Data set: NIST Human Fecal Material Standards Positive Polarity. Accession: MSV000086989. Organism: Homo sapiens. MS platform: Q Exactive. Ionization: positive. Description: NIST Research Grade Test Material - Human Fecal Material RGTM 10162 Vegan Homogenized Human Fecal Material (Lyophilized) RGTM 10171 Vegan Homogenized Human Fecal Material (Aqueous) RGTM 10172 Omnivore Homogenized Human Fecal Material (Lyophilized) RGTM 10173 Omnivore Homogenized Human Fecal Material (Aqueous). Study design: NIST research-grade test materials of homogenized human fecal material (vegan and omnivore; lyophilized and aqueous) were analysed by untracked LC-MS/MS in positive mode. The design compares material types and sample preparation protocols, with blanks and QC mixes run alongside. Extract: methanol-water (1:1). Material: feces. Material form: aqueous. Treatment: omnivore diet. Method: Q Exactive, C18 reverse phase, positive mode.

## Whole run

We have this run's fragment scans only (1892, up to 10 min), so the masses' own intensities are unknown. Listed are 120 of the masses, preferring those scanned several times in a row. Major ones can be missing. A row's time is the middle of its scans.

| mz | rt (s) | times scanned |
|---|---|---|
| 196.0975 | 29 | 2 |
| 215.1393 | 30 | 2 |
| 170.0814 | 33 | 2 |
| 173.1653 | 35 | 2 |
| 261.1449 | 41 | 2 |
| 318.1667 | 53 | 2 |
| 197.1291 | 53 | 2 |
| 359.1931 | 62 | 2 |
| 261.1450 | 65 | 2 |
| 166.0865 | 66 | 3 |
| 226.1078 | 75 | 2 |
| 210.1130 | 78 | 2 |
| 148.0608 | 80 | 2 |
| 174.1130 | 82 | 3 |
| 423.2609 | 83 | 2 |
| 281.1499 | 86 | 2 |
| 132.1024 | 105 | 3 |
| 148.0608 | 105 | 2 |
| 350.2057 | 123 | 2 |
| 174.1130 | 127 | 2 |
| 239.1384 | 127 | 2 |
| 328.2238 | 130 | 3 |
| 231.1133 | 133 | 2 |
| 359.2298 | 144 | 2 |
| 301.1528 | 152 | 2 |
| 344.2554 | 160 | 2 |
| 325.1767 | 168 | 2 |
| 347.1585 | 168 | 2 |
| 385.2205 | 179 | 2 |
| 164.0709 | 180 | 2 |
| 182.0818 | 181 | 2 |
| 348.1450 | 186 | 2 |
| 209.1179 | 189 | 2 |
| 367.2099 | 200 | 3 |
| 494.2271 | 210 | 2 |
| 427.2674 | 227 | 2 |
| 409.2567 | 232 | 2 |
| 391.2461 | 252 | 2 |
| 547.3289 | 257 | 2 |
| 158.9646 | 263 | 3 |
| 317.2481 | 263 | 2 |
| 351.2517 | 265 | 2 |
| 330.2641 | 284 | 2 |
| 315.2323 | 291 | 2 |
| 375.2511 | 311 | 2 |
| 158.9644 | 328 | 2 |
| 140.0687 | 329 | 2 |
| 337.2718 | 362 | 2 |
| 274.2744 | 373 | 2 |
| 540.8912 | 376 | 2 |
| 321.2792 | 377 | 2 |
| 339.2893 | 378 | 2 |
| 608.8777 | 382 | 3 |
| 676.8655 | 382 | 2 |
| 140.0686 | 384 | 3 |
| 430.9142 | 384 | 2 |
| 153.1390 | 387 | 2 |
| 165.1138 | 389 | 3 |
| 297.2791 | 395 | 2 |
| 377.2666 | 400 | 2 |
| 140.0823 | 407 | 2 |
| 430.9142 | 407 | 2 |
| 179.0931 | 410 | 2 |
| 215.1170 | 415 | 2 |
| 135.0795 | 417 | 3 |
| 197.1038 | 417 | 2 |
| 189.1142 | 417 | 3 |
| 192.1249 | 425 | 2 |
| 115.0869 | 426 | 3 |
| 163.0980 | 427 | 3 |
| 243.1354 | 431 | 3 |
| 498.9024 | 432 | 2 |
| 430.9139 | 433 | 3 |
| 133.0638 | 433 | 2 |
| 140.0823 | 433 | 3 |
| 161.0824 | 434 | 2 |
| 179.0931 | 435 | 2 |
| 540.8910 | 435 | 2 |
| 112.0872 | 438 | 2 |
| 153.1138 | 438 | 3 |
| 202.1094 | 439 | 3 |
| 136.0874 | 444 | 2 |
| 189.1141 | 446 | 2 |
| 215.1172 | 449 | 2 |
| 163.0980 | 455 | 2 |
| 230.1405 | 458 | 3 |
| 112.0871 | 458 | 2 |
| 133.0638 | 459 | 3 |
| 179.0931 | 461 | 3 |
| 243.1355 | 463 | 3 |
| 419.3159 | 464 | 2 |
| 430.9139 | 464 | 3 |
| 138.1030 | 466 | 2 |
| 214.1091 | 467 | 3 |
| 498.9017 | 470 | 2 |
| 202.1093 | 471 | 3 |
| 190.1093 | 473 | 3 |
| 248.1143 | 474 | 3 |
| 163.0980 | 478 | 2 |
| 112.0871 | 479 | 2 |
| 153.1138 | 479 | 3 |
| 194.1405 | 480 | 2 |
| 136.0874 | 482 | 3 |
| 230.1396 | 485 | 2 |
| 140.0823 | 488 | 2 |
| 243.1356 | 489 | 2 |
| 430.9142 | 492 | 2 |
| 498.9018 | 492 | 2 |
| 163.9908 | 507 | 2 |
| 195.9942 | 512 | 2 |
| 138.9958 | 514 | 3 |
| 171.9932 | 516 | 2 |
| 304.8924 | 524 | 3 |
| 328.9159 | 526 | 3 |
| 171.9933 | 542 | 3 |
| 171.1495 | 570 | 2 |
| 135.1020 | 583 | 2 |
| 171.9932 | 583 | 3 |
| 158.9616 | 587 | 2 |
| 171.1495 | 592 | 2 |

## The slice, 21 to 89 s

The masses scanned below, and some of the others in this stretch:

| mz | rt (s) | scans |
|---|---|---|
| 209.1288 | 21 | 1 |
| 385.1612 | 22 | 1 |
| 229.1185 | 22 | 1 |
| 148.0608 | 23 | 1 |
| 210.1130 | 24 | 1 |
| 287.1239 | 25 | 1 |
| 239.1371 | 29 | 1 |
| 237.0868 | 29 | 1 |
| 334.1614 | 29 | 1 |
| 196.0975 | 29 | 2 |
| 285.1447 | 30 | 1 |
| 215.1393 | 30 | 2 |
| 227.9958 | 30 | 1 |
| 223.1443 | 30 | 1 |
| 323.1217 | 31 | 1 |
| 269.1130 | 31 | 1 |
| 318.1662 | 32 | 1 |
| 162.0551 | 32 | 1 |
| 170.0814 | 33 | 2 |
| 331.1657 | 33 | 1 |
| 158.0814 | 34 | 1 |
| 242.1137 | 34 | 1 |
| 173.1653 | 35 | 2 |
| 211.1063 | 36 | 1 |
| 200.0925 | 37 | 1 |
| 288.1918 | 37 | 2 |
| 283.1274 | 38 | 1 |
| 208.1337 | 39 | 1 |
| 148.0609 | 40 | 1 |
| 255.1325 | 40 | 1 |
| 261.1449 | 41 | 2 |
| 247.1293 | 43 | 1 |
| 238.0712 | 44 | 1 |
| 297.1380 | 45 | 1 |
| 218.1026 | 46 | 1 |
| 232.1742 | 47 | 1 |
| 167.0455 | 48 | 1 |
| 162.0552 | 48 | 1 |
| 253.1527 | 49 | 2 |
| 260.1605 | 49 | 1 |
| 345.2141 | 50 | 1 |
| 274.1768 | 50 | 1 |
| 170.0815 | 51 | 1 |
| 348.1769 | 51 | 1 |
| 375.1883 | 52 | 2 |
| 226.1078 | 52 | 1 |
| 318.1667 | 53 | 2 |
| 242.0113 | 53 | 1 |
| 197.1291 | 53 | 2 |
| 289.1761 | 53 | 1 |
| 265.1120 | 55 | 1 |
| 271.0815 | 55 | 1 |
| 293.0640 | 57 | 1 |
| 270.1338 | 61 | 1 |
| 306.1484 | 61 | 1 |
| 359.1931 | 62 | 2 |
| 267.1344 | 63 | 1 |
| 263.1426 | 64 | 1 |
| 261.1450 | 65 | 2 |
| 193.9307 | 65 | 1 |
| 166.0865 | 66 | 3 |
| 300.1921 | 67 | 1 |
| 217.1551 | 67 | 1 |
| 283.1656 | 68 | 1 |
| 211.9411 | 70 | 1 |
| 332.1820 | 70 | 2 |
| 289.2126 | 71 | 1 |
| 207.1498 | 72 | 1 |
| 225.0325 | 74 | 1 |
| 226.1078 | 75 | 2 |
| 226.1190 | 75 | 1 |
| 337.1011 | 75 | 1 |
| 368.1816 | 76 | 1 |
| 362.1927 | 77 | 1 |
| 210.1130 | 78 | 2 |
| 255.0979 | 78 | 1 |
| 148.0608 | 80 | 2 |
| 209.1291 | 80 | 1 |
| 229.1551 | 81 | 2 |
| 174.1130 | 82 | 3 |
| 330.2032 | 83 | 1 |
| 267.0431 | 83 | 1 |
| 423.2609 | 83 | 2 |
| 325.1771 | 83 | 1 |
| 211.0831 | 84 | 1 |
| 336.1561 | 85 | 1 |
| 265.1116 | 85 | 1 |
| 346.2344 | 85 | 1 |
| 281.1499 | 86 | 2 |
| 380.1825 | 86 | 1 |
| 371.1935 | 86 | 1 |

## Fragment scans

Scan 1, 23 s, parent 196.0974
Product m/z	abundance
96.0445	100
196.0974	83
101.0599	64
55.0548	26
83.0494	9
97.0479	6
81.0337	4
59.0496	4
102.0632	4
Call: Ion formula C10H14NO3+; adduct and structure open.
Ranked candidates for C10H13NO3 [M+H]+: 0.14 5-(4-oxo-1-pyridinyl)pentanoic acid, O=C(O)CCCCn1ccc(=O)cc1 | 0.03 O=C([O-])CCCC[n+]1cccc(O)c1 (in silico) | 0.83 other
Assigned peaks: m/z 55.0548 C4H7+ loss of C6H7NO3 | m/z 59.0496 C3H7O+ loss of C7H7NO2 | m/z 81.0337 C5H5O+ loss of C5H9NO2 | m/z 83.0494 C5H7O+ loss of C5H7NO2 | m/z 96.0445 C5H6NO+ loss of C5H8O2 | m/z 101.0599 C5H9O2+ loss of C5H5NO | m/z 196.0974 C10H14NO3+ (precursor)

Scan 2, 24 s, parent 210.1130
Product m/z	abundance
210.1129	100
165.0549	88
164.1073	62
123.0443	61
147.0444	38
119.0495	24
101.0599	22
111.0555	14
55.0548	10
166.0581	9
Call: Likely formula C11H15NO3 ([M+H]+, ion C11H16NO3+).
Assigned peaks: m/z 55.0548 C4H7+ loss of C7H9NO3 | m/z 101.0599 C5H9O2+ loss of C6H7NO | m/z 119.0495 C8H7O+ loss of C3H9NO2 | m/z 123.0443 C7H7O2+ loss of C4H9NO | m/z 147.0444 C9H7O2+ | m/z 164.1073 C10H14NO+ loss of CH2O2 | m/z 165.0549 C9H9O3+ loss of C2H7N | m/z 210.1129 C11H16NO3+ (precursor)

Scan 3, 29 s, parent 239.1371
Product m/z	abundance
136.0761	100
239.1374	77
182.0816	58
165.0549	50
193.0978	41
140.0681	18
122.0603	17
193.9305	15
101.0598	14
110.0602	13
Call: Ion formula probably C10H20N2NaO3+. Class: Carboxylic acids and derivatives.
Assigned peaks: m/z 101.0598 C5H9O2+ loss of C5H11N2NaO | m/z 110.0602 C6H8NO+ | m/z 122.0603 C7H8NO+ | m/z 136.0761 C8H10NO+ | m/z 140.0681 C5H11NNaO2+ loss of C5H9NO | m/z 239.1374 C10H20N2NaO3+ (precursor)

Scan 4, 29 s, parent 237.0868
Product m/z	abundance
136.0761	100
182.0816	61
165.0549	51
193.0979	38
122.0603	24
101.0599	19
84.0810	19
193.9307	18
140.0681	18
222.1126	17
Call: Likely formula C11H12N2O4 ([M+H]+, ion C11H13N2O4+).
Ranked candidates for C11H12N2O4 [M+H]+: 0.21 N=CC(=O)NC(Cc1ccc(O)cc1)C(=O)O (in silico) | 0.79 other
Assigned peaks: m/z 84.0810 C5H10N+ loss of C6H3NO4 | m/z 101.0599 C5H9O2+ loss of C6H4N2O2 | m/z 122.0603 C7H8NO+ loss of C4H5NO3 | m/z 136.0761 C8H10NO+ loss of C3H3NO3 | m/z 165.0549 C9H9O3+ loss of C2H4N2O | m/z 182.0816 C9H12NO3+ loss of C2HNO | m/z 193.0979 C10H13N2O2+ loss of CO2

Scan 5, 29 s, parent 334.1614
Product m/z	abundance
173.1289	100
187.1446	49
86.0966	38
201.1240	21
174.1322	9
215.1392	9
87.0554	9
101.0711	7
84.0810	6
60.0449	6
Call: Likely formula C13H23N3O7 ([M+H]+, ion C13H24N3O7+).
Ranked candidates for C13H23N3O7 [M+H]+: 0.11 Ser-Leu-Asp, CC(C)CC(NC(=O)C(N)CO)C(=O)NC(CC(=O)O)C(=O)O | 0.03 Ser-Ile-Asp, CCC(C)C(NC(=O)C(N)CO)C(=O)NC(CC(=O)O)C(=O)O | 0.86 other
Assigned peaks: m/z 60.0449 C2H6NO+ | m/z 84.0810 C5H10N+ | m/z 86.0966 C5H12N+ | m/z 87.0554 C3H7N2O+ | m/z 101.0711 C4H9N2O+ | m/z 173.1289 C8H17N2O2+ loss of C5H7NO5 | m/z 187.1446 C9H19N2O2+ loss of C4H5NO5 | m/z 201.1240 C9H17N2O3+ loss of C4H7NO4 | m/z 215.1392 C10H19N2O3+ loss of C3H5NO4

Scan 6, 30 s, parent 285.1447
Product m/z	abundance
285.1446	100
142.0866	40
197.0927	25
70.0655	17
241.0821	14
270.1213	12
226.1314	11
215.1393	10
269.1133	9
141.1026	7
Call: Likely Palythene, CC=CN=C1CC(O)(CO)CC(NCC(=O)O)=C1OC (C13H20N2O5, [M+H]+). Class: Carboxylic acids and derivatives.
Ranked candidates for C13H20N2O5 [M+H]+: 0.71 Palythene, CC=CN=C1CC(O)(CO)CC(NCC(=O)O)=C1OC | 0.04 COC1=C(NCC(=O)O)CCCCCC1=NCC(=O)O | 0.25 other
Assigned peaks: m/z 70.0655 C4H8N+ | m/z 141.1026 C7H13N2O+ loss of C6H8O4 | m/z 142.0866 C7H12NO2+ loss of C6H9NO3 | m/z 197.0927 C9H13N2O3+ loss of C4H8O2 | m/z 215.1393 C10H19N2O3+ loss of C3H2O2 | m/z 226.1314 C11H18N2O3+• | m/z 241.0821 C10H13N2O5+ loss of C3H8 | m/z 269.1133 C12H17N2O5+ loss of CH4 | m/z 270.1213 C12H18N2O5+• | m/z 285.1446 C13H21N2O5+ (precursor)

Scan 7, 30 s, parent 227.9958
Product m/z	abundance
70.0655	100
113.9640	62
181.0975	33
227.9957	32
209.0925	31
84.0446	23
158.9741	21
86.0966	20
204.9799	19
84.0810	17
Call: No confident formula. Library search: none.

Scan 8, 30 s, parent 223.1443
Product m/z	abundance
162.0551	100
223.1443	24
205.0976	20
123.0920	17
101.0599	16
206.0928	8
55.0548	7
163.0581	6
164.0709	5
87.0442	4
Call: Ion formula probably C12H19N2O2+. Much of the strong signal is not assigned to this ion.

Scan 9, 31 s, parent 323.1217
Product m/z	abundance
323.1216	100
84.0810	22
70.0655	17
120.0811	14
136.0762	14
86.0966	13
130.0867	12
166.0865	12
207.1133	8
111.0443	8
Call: Ion formula probably C13H20N2NaO6+. Another ion of the same compound would help confirm this.
Assigned peaks: m/z 70.0655 C4H8N+ | m/z 84.0810 C5H10N+ | m/z 86.0966 C5H12N+ | m/z 111.0443 C6H7O2+ | m/z 120.0811 C8H10N+ | m/z 130.0867 C6H12NO2+ loss of C7H8NNaO4 | m/z 136.0762 C8H10NO+ loss of C5H10NNaO5 | m/z 166.0865 C9H12NO2+ loss of C4H8NNaO4 | m/z 207.1133 C11H15N2O2+ loss of C2H5NaO4 | m/z 323.1216 C13H20N2NaO6+ (precursor)

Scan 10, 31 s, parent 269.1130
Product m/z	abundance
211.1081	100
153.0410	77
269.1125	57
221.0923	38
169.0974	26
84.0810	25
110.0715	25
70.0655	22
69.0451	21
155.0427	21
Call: [M+H]+ of C12H16N2O5; a weak lead is Ser-Tyr, NC(CO)C(=O)NC(Cc1ccc(O)cc1)C(=O)O or something close to it. A better scan would help confirm this.
Assigned peaks: m/z 69.0451 C3H5N2+ | m/z 70.0655 C4H8N+ loss of C8H9NO5 | m/z 84.0810 C5H10N+ loss of C7H7NO5 | m/z 169.0974 C8H13N2O2+ loss of C4H4O3 | m/z 211.1081 C10H15N2O3+ loss of C2H2O2 | m/z 221.0923 C11H13N2O3+ loss of CH4O2 | m/z 269.1125 C12H17N2O5+ (precursor)

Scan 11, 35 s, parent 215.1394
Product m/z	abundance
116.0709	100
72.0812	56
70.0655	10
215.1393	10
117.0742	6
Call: [M+H]+, C10H18N2O3, CC(C)C(N)C(=O)N1CCCC1C(=O)O, Valylproline [level 2] A positional isomer or stereoisomer could give the same spectrum.
Assigned peaks: m/z 70.0655 C4H8N+ pyrrolinium (proline/pyrrolidine immonium) | m/z 72.0812 C4H10N+ valine immonium | m/z 116.0709 C5H10NO2+ (*N1CCCC1C(=O)O) | m/z 215.1393 C10H19N2O3+ (precursor)

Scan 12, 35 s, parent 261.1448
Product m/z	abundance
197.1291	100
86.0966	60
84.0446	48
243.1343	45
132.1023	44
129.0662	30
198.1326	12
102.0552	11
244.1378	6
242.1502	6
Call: Likely formula C11H20N2O5 ([M+H]+, ion C11H21N2O5+). Class: Carboxylic acids and derivatives.
Ranked candidates for C11H20N2O5 [M+H]+: 0.43 glutamylisoleucine, CCC(C)C(NC(=O)C(N)CCC(=O)O)C(=O)O | 0.03 Glu-Leu, CC(C)CC(NC(=O)C(N)CCC(=O)O)C(=O)O | 0.03 gamma-Glu-Ile, CCC(C)C(NC(=O)CCC(N)C(=O)O)C(=O)O | 0.51 other
Assigned peaks: m/z 84.0446 C4H6NO+ loss of C7H15NO4 | m/z 86.0966 C5H12N+ loss of C6H9NO5 | m/z 102.0552 C4H8NO2+ loss of C7H13NO3 | m/z 129.0662 C5H9N2O2+ loss of C6H12O3 | m/z 132.1023 C6H14NO2+ loss of C5H7NO3 | m/z 197.1291 C10H17N2O2+ loss of CH2O2 + H2O | m/z 243.1343 C11H19N2O4+ loss of H2O

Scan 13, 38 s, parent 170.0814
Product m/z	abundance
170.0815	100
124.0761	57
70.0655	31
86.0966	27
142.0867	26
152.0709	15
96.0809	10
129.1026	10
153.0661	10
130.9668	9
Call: Ion formula C8H12NO3+; adduct and structure open.
Assigned peaks: m/z 70.0655 C4H8N+ loss of C4H4O3 | m/z 86.0966 C5H12N+ loss of C3O3 | m/z 96.0809 C6H10N+ loss of C2H2O3 | m/z 124.0761 C7H10NO+ loss of CH2O2 | m/z 142.0867 C7H12NO2+ loss of CO | m/z 152.0709 C8H10NO2+ loss of H2O | m/z 170.0815 C8H12NO3+ (precursor)

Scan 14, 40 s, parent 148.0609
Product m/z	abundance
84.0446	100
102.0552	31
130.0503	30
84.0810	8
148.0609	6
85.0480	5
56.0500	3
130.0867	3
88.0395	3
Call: Putatively glutamic acid (C5H9NO4, [M+H]+): NC(CCC(=O)O)C(=O)O A positional isomer or stereoisomer could give the same spectrum. Compound class: Organic acids and derivatives > Carboxylic acids and derivatives.
Assigned peaks: m/z 56.0500 C3H6N+ loss of C2H4O4 | m/z 84.0446 C4H6NO+ loss of CH2O2 + H2O | m/z 102.0552 C4H8NO2+ loss of CH2O2 | m/z 130.0503 C5H8NO3+ loss of H2O | m/z 148.0609 C5H10NO4+ (precursor)

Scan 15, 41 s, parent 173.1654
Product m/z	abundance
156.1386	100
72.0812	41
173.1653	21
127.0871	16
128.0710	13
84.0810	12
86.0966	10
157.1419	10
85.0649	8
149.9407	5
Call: Likely formula C9H20N2O ([M+H]+, ion C9H21N2O+).
Assigned peaks: m/z 72.0812 C4H10N+ loss of C5H11NO | m/z 84.0810 C5H10N+ loss of C4H11NO | m/z 85.0649 C5H9O+ loss of C4H12N2 | m/z 86.0966 C5H12N+ loss of C4H9NO | m/z 156.1386 C9H18NO+ loss of NH3 | m/z 173.1653 C9H21N2O+ (precursor)

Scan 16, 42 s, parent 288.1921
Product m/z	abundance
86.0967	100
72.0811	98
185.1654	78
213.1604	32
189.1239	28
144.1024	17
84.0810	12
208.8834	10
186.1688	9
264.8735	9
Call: Likely formula C13H25N3O4 ([M+H]+, ion C13H26N3O4+).
Assigned peaks: m/z 72.0811 C4H10N+ | m/z 84.0810 C5H10N+ | m/z 86.0967 C5H12N+ | m/z 144.1024 C7H14NO2+ loss of C6H12N2O2 | m/z 185.1654 C10H21N2O+ loss of C3H5NO3 | m/z 189.1239 C8H17N2O3+ loss of C5H9NO | m/z 213.1604 C11H21N2O2+ loss of C2H5NO2

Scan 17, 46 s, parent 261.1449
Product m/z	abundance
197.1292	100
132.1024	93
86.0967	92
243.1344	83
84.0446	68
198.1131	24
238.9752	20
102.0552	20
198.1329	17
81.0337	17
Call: Likely formula C11H20N2O5 ([M+H]+, ion C11H21N2O5+). Class: Carboxylic acids and derivatives.
Ranked candidates for C11H20N2O5 [M+H]+: 0.19 Glu-Leu, CC(C)CC(NC(=O)C(N)CCC(=O)O)C(=O)O | 0.10 glutamylisoleucine, CCC(C)C(NC(=O)C(N)CCC(=O)O)C(=O)O | 0.71 other
Assigned peaks: m/z 81.0337 C5H5O+ loss of C6H16N2O4 | m/z 84.0446 C4H6NO+ loss of C7H15NO4 | m/z 86.0967 C5H12N+ loss of C6H9NO5 | m/z 102.0552 C4H8NO2+ loss of C7H13NO3 | m/z 132.1024 C6H14NO2+ loss of C5H7NO3 | m/z 197.1292 C10H17N2O2+ loss of CH2O2 + H2O | m/z 198.1131 C10H16NO3+ loss of CH5NO2 | m/z 243.1344 C11H19N2O4+ loss of H2O

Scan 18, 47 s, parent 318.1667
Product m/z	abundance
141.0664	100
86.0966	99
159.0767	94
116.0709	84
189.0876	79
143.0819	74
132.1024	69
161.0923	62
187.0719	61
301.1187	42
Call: Likely formula C13H23N3O6 ([M+H]+, ion C13H24N3O6+).
Ranked candidates for C13H23N3O6 [M+H]+: 0.10 Gly-Glu-Ile, CCC(C)C(NC(=O)C(CCC(=O)O)NC(=O)CN)C(=O)O | 0.09 Gly-Glu-Leu, CC(C)CC(NC(=O)C(CCC(=O)O)NC(=O)CN)C(=O)O | 0.81 other
Assigned peaks: m/z 86.0966 C5H12N+ | m/z 116.0709 C5H10NO2+ | m/z 132.1024 C6H14NO2+ loss of C7H10N2O4 | m/z 141.0664 C6H9N2O2+ loss of C7H15NO4 | m/z 143.0819 C6H11N2O2+ loss of C7H13NO4 | m/z 159.0767 C6H11N2O3+ loss of C7H13NO3 | m/z 161.0923 C6H13N2O3+ loss of C7H11NO3 | m/z 187.0719 C7H11N2O4+ loss of C6H13NO2 | m/z 189.0876 C7H13N2O4+ loss of C6H11NO2

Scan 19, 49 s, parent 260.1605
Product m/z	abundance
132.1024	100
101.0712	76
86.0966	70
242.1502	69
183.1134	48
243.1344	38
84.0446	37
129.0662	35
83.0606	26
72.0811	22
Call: Likely formula C11H21N3O4 ([M+H]+, ion C11H22N3O4+). Class: Carboxylic acids and derivatives.
Assigned peaks: m/z 72.0811 C4H10N+ loss of C7H12N2O4 | m/z 83.0606 C4H7N2+ loss of C7H15NO4 | m/z 84.0446 C4H6NO+ loss of C7H16N2O3 | m/z 86.0966 C5H12N+ loss of C6H10N2O4 | m/z 101.0712 C4H9N2O+ loss of C7H13NO3 | m/z 129.0662 C5H9N2O2+ loss of C6H13NO2 | m/z 132.1024 C6H14NO2+ loss of C5H8N2O2 | m/z 183.1134 C9H15N2O2+ loss of C2H7NO2 | m/z 242.1502 C11H20N3O3+ loss of H2O | m/z 243.1344 C11H19N2O4+ loss of NH3

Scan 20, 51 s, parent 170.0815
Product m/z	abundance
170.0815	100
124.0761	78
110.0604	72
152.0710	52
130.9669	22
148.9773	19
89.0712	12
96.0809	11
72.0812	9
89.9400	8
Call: Ion formula C8H12NO3+; adduct and structure open.
Assigned peaks: m/z 72.0812 C4H10N+ loss of C4H2O3 | m/z 96.0809 C6H10N+ loss of C2H2O3 | m/z 110.0604 C6H8NO+ loss of C2H4O2 | m/z 124.0761 C7H10NO+ loss of CH2O2 | m/z 152.0710 C8H10NO2+ loss of H2O | m/z 170.0815 C8H12NO3+ (precursor)

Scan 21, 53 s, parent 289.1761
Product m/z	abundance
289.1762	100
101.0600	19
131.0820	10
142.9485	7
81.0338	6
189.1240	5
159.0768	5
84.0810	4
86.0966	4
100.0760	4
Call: Ion formula C13H25N2O5+; adduct and structure open.
Assigned peaks: m/z 81.0338 C5H5O+ | m/z 84.0810 C5H10N+ | m/z 86.0966 C5H12N+ | m/z 100.0760 C5H10NO+ loss of C8H15NO4 | m/z 101.0600 C5H9O2+ loss of C8H16N2O3 | m/z 131.0820 C5H11N2O2+ loss of C8H14O3 | m/z 159.0768 C6H11N2O3+ loss of C7H14O2 | m/z 189.1240 C8H17N2O3+ loss of C5H8O2 | m/z 289.1762 C13H25N2O5+ (precursor)

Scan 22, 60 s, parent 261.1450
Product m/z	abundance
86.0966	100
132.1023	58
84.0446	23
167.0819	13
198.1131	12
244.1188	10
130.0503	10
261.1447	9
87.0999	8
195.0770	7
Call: Formula C11H20N2O5, ion [M+H]+. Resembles gamma-Glutamylleucine (N(C(=O)CCC(N)C(=O)O)C(CC(C)C)C(=O)O) but not peak for peak; possibly an isomer.
Assigned peaks: m/z 84.0446 C4H6NO+ loss of C7H15NO4 | m/z 86.0966 C5H12N+ loss of C6H9NO5 | m/z 130.0503 C5H8NO3+ loss of C6H13NO2 | m/z 132.1023 C6H14NO2+ loss of C5H7NO3 | m/z 198.1131 C10H16NO3+ loss of CH5NO2 | m/z 244.1188 C11H18NO5+ loss of NH3 | m/z 261.1447 C11H21N2O5+ (precursor)

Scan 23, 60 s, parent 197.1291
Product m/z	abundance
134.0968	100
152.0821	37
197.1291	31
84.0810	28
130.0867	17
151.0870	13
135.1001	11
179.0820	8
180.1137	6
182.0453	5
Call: Likely formula C10H16N2O2 ([M+H]+, ion C10H17N2O2+). Class: Carboxylic acids and derivatives.
Ranked candidates for C10H16N2O2 [M+H]+: 0.44 alpha-Amino-1H-pyrrole-1-hexanoic acid, NC(CCCCn1cccc1)C(=O)O | 0.56 other
Assigned peaks: m/z 84.0810 C5H10N+ loss of C5H7NO2 | m/z 130.0867 C6H12NO2+ loss of C4H5N | m/z 134.0968 C9H12N+ loss of CH5NO2 | m/z 151.0870 C8H11N2O+ loss of C2H6O | m/z 197.1291 C10H17N2O2+ (precursor)

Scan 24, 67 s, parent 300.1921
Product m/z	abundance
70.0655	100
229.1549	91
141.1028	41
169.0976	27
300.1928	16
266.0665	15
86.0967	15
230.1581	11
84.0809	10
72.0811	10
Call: Level 3: related to the [M+H]+ ion of diprotin A, CCC(C)C(N)C(=O)N1CCCC1C(=O)NC(C(=O)O)C(C)CC, with -C3H6 (-42.0470 Da). Ion C14H26N3O4+, neutral C14H25N3O4. Treat the relationship as a lead only.
Assigned peaks: m/z 70.0655 C4H8N+ | m/z 72.0811 C4H10N+ | m/z 84.0809 C5H10N+ | m/z 86.0967 C5H12N+ | m/z 141.1028 C7H13N2O+ loss of C7H13NO3 | m/z 169.0976 C8H13N2O2+ loss of C6H13NO2 | m/z 229.1549 C11H21N2O3+ loss of C3H5NO | m/z 300.1928 C14H26N3O4+ (precursor)

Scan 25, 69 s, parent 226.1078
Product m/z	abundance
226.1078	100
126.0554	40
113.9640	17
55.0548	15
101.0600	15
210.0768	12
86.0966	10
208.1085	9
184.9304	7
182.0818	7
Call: Ion formula C11H16NO4+; adduct and structure open.
Assigned peaks: m/z 55.0548 C4H7+ loss of C7H9NO4 | m/z 86.0966 C5H12N+ loss of C6H4O4 | m/z 101.0600 C5H9O2+ loss of C6H7NO2 | m/z 126.0554 C6H8NO2+ loss of C5H8O2 | m/z 182.0818 C9H12NO3+ loss of C2H4O | m/z 210.0768 C10H12NO4+ loss of CH4 | m/z 226.1078 C11H16NO4+ (precursor)

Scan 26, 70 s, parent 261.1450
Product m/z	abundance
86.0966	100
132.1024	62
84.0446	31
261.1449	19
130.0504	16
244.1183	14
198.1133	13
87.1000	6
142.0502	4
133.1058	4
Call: Level 2: gamma-Glutamylleucine | C11H20N2O5 | [M+H]+ | CC(C)CC(NC(=O)CCC(N)C(=O)O)C(=O)O Isomers are not excluded.
Assigned peaks: m/z 84.0446 C4H6NO+ loss of C7H15NO4 | m/z 86.0966 C5H12N+ loss of C6H9NO5 | m/z 130.0504 C5H8NO3+ loss of C6H13NO2 | m/z 132.1024 C6H14NO2+ loss of C5H7NO3 | m/z 142.0502 C6H8NO3+ loss of C5H13NO2 | m/z 198.1133 C10H16NO3+ loss of CH5NO2 | m/z 244.1183 C11H18NO5+ loss of NH3 | m/z 261.1449 C11H21N2O5+ (precursor)

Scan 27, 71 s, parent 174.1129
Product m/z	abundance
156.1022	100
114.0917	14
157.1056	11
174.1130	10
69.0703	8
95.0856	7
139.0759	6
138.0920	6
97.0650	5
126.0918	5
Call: Likely formula C8H15NO3 ([M+H]+, ion C8H16NO3+).
Assigned peaks: m/z 69.0703 C5H9+ loss of C3H7NO3 | m/z 95.0856 C7H11+ loss of CH5NO3 | m/z 97.0650 C6H9O+ loss of C2H7NO2 | m/z 114.0917 C6H12NO+ loss of C2H4O2 | m/z 126.0918 C7H12NO+ loss of CH4O2 | m/z 138.0920 C8H12NO+ loss of 2 H2O | m/z 139.0759 C8H11O2+ loss of H2O + NH3 | m/z 156.1022 C8H14NO2+ loss of H2O | m/z 174.1130 C8H16NO3+ (precursor)

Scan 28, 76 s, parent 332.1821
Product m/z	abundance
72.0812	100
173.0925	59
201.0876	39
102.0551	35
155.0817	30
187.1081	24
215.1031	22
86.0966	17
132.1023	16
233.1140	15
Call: Likely formula C14H25N3O6 ([M+H]+, ion C14H26N3O6+).
Assigned peaks: m/z 72.0812 C4H10N+ | m/z 86.0966 C5H12N+ | m/z 102.0551 C4H8NO2+ | m/z 132.1023 C6H14NO2+ | m/z 155.0817 C7H11N2O2+ loss of C7H15NO4 | m/z 173.0925 C7H13N2O3+ loss of C7H13NO3 | m/z 187.1081 C8H15N2O3+ loss of C6H11NO3 | m/z 201.0876 C8H13N2O4+ loss of C6H13NO2 | m/z 215.1031 C9H15N2O4+ loss of C5H11NO2 | m/z 233.1140 C9H17N2O5+ loss of C5H9NO

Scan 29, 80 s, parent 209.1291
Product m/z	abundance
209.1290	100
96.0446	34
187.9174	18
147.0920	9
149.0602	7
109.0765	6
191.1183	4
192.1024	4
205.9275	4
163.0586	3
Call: Ion formula C11H17N2O2+; adduct and structure open.
Assigned peaks: m/z 96.0446 C5H6NO+ loss of C6H11NO | m/z 109.0765 C6H9N2+ loss of C5H8O2 | m/z 147.0920 C9H11N2+ loss of C2H6O2 | m/z 149.0602 C9H9O2+ loss of C2H8N2 | m/z 191.1183 C11H15N2O+ loss of H2O | m/z 192.1024 C11H14NO2+ loss of NH3 | m/z 209.1290 C11H17N2O2+ (precursor)

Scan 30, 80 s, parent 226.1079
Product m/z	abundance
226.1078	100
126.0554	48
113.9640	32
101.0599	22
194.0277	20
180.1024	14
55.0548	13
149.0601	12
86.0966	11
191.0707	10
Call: Likely formula C11H15NO4 ([M+H]+, ion C11H16NO4+).
Assigned peaks: m/z 55.0548 C4H7+ loss of C7H9NO4 | m/z 86.0966 C5H12N+ loss of C6H4O4 | m/z 101.0599 C5H9O2+ loss of C6H7NO2 | m/z 126.0554 C6H8NO2+ loss of C5H8O2 | m/z 149.0601 C9H9O2+ loss of C2H7NO2 | m/z 180.1024 C10H14NO2+ loss of CH2O2 | m/z 191.0707 C11H11O3+ loss of H2O + NH3 | m/z 226.1078 C11H16NO4+ (precursor)

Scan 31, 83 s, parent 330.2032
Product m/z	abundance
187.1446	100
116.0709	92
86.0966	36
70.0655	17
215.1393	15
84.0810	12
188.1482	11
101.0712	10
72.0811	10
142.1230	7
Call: Likely formula C15H27N3O5 ([M+H]+, ion C15H28N3O5+). Class: Carboxylic acids and derivatives.
Ranked candidates for C15H27N3O5 [M+H]+: 0.17 Thr-Ile-Pro, CCC(C)C(NC(=O)C(N)C(C)O)C(=O)N1CCCC1C(=O)O | 0.09 Thr-Leu-Pro, CC(C)CC(NC(=O)C(N)C(C)O)C(=O)N1CCCC1C(=O)O | 0.74 other
Assigned peaks: m/z 70.0655 C4H8N+ | m/z 72.0811 C4H10N+ | m/z 84.0810 C5H10N+ | m/z 86.0966 C5H12N+ | m/z 101.0712 C4H9N2O+ | m/z 116.0709 C5H10NO2+ | m/z 142.1230 C8H16NO+ loss of C7H12N2O4 | m/z 187.1446 C9H19N2O2+ loss of C6H9NO3 | m/z 215.1393 C10H19N2O3+ loss of C5H9NO2

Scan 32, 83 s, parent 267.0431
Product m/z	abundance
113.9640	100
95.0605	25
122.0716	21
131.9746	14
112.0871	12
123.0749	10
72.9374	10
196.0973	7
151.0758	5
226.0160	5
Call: Probably not a sample metabolite as such: iron adduct ion, FeC10H15N2O3+.

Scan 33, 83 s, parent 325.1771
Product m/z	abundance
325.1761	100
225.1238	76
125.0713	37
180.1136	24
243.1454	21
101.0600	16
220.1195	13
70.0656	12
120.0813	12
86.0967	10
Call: Ion formula probably C16H25N2O5+. A better scan would help confirm this.
Assigned peaks: m/z 70.0656 C4H8N+ | m/z 86.0967 C5H12N+ | m/z 101.0600 C5H9O2+ | m/z 120.0813 C8H10N+ | m/z 125.0713 C6H9N2O+ | m/z 225.1238 C11H17N2O3+ loss of C5H8O2 | m/z 325.1761 C16H25N2O5+ (precursor)

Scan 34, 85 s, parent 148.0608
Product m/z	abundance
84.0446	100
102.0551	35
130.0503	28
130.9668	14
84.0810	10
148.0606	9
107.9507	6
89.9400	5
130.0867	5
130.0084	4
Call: Best structure, with high confidence: glutamic acid, NC(CCC(=O)O)C(=O)O (C5H9NO4, [M+H]+). Class: Carboxylic acids and derivatives.
Ranked candidates for C5H9NO4 [M+H]+: 0.92 glutamic acid, NC(CCC(=O)O)C(=O)O | 0.08 other
Assigned peaks: m/z 84.0446 C4H6NO+ loss of CH2O2 + H2O | m/z 102.0551 C4H8NO2+ loss of CH2O2 | m/z 130.0503 C5H8NO3+ loss of H2O | m/z 148.0606 C5H10NO4+ (precursor)

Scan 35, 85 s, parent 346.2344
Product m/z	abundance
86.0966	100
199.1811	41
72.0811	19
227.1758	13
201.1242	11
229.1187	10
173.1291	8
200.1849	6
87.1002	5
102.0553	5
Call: Likely formula C16H31N3O5 ([M+H]+, ion C16H32N3O5+). Class: Polypeptides.
Assigned peaks: m/z 72.0811 C4H10N+ | m/z 86.0966 C5H12N+ | m/z 102.0553 C4H8NO2+ | m/z 173.1291 C8H17N2O2+ loss of C8H15NO3 | m/z 199.1811 C11H23N2O+ loss of C5H9NO4 | m/z 201.1242 C9H17N2O3+ loss of C7H15NO2 | m/z 227.1758 C12H23N2O2+ loss of C4H9NO3 | m/z 229.1187 C10H17N2O4+ loss of C6H15NO

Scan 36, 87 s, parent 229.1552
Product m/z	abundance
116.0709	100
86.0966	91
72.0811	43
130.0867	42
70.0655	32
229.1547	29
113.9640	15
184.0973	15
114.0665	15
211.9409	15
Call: [M+H]+ of C11H20N2O3. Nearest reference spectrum Leucylproline, CC(C)CC(N)C(=O)N1CCCC1C(=O)O; the fit is partial, so an isomer is as likely.
Assigned peaks: m/z 70.0655 C4H8N+ loss of C7H13NO3 | m/z 72.0811 C4H10N+ loss of C7H11NO3 | m/z 86.0966 C5H12N+ loss of C6H9NO3 | m/z 116.0709 C5H10NO2+ loss of C6H11NO | m/z 130.0867 C6H12NO2+ loss of C5H9NO | m/z 229.1547 C11H21N2O3+ (precursor)

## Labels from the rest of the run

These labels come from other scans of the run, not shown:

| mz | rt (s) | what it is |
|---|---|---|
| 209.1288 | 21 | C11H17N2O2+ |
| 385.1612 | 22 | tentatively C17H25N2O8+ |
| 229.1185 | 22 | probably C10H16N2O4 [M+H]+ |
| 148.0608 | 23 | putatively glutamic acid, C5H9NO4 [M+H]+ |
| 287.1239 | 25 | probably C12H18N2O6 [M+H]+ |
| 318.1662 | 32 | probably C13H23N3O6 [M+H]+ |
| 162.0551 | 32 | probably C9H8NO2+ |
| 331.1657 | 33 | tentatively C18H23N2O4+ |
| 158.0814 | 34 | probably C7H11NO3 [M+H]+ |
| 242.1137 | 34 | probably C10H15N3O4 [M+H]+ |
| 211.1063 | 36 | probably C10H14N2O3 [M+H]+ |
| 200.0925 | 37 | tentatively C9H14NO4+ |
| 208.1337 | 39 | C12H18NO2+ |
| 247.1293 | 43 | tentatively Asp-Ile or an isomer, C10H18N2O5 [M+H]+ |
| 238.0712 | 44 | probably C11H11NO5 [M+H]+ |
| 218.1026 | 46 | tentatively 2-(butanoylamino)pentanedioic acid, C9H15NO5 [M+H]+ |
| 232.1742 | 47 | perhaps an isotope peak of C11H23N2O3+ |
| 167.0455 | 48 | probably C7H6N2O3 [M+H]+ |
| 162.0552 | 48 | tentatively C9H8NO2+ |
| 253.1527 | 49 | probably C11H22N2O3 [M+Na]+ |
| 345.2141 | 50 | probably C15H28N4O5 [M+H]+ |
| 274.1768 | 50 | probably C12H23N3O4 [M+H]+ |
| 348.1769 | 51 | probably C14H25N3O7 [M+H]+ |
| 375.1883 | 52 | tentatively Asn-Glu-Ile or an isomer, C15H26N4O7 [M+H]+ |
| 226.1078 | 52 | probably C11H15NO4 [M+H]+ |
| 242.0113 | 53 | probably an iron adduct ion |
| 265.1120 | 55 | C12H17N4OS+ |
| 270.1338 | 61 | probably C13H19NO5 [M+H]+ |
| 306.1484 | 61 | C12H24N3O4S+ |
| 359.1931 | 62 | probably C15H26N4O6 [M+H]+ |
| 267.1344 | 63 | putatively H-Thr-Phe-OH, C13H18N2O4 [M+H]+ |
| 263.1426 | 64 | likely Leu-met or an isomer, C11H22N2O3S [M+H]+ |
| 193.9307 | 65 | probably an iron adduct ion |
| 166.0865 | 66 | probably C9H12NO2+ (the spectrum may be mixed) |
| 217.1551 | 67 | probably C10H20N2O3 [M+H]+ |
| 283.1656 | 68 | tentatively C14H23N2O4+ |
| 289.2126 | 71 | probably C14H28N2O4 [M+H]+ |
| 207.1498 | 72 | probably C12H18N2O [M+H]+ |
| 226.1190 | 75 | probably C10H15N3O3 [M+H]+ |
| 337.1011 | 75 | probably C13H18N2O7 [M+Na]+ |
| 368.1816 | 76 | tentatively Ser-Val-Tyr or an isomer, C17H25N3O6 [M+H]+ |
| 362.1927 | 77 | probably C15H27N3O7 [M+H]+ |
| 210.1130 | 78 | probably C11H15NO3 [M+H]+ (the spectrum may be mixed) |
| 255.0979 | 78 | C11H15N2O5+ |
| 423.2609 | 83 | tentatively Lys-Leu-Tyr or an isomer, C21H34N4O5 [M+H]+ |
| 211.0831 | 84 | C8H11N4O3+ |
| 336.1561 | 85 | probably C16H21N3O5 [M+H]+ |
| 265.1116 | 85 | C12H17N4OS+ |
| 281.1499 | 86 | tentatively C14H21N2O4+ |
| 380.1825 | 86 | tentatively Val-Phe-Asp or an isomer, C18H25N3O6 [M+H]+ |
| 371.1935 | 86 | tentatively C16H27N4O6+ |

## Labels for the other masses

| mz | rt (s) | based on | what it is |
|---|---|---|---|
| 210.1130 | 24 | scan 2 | probably C11H15NO3 [M+H]+ |
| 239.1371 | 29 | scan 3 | tentatively C10H20N2NaO3+ |
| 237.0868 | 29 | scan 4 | probably C11H12N2O4 [M+H]+ |
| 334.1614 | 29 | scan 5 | probably C13H23N3O7 [M+H]+ |
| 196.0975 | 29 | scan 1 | C10H14NO3+ |
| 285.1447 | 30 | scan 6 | likely Palythene, C13H20N2O5 [M+H]+ |
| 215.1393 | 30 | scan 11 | putatively Valylproline, C10H18N2O3 [M+H]+ |
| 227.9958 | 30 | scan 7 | no label |
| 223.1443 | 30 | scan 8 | tentatively C12H19N2O2+ (the spectrum may be mixed) |
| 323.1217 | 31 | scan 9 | tentatively C13H20N2NaO6+ |
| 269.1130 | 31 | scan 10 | tentatively Ser-Tyr or an isomer, C12H16N2O5 [M+H]+ |
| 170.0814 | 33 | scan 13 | C8H12NO3+ |
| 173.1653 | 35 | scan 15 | probably C9H20N2O [M+H]+ |
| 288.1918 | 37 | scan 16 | probably C13H25N3O4 [M+H]+ |
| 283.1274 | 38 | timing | probably [M+Na]+ of the molecule that gives 261.1449 (C11H20N2O5) |
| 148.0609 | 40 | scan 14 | putatively glutamic acid, C5H9NO4 [M+H]+ |
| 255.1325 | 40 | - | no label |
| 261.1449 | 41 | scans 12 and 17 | probably C11H20N2O5 [M+H]+ |
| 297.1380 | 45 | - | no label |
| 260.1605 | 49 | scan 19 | probably C11H21N3O4 [M+H]+ |
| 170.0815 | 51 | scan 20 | C8H12NO3+ |
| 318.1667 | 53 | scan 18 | probably C13H23N3O6 [M+H]+ |
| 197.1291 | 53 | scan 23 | probably C10H16N2O2 [M+H]+ |
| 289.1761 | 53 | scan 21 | C13H25N2O5+ |
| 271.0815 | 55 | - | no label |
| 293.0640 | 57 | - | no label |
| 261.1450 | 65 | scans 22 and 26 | putatively gamma-Glutamylleucine or an isomer, C11H20N2O5 [M+H]+ |
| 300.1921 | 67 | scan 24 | probably C14H25N3O4 [M+H]+ |
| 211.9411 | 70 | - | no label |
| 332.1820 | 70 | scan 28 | probably C14H25N3O6 [M+H]+ |
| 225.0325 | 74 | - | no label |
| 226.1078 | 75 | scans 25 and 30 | probably C11H15NO4 [M+H]+ |
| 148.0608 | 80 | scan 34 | glutamic acid, C5H9NO4 [M+H]+ |
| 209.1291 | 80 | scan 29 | C11H17N2O2+ |
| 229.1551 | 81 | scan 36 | tentatively Leucylproline or an isomer, C11H20N2O3 [M+H]+ |
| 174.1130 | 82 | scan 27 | probably C8H15NO3 [M+H]+ |
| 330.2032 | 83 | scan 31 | probably C15H27N3O5 [M+H]+ |
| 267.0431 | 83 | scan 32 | probably an iron adduct ion |
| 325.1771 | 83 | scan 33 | tentatively C16H25N2O5+ |
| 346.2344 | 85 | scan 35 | probably C16H31N3O5 [M+H]+ |

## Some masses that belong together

- At 41 s, 2 masses probably come from one molecule, C11H20N2O5: 261.1449 [M+H]+ and 283.1274 [M+Na]+.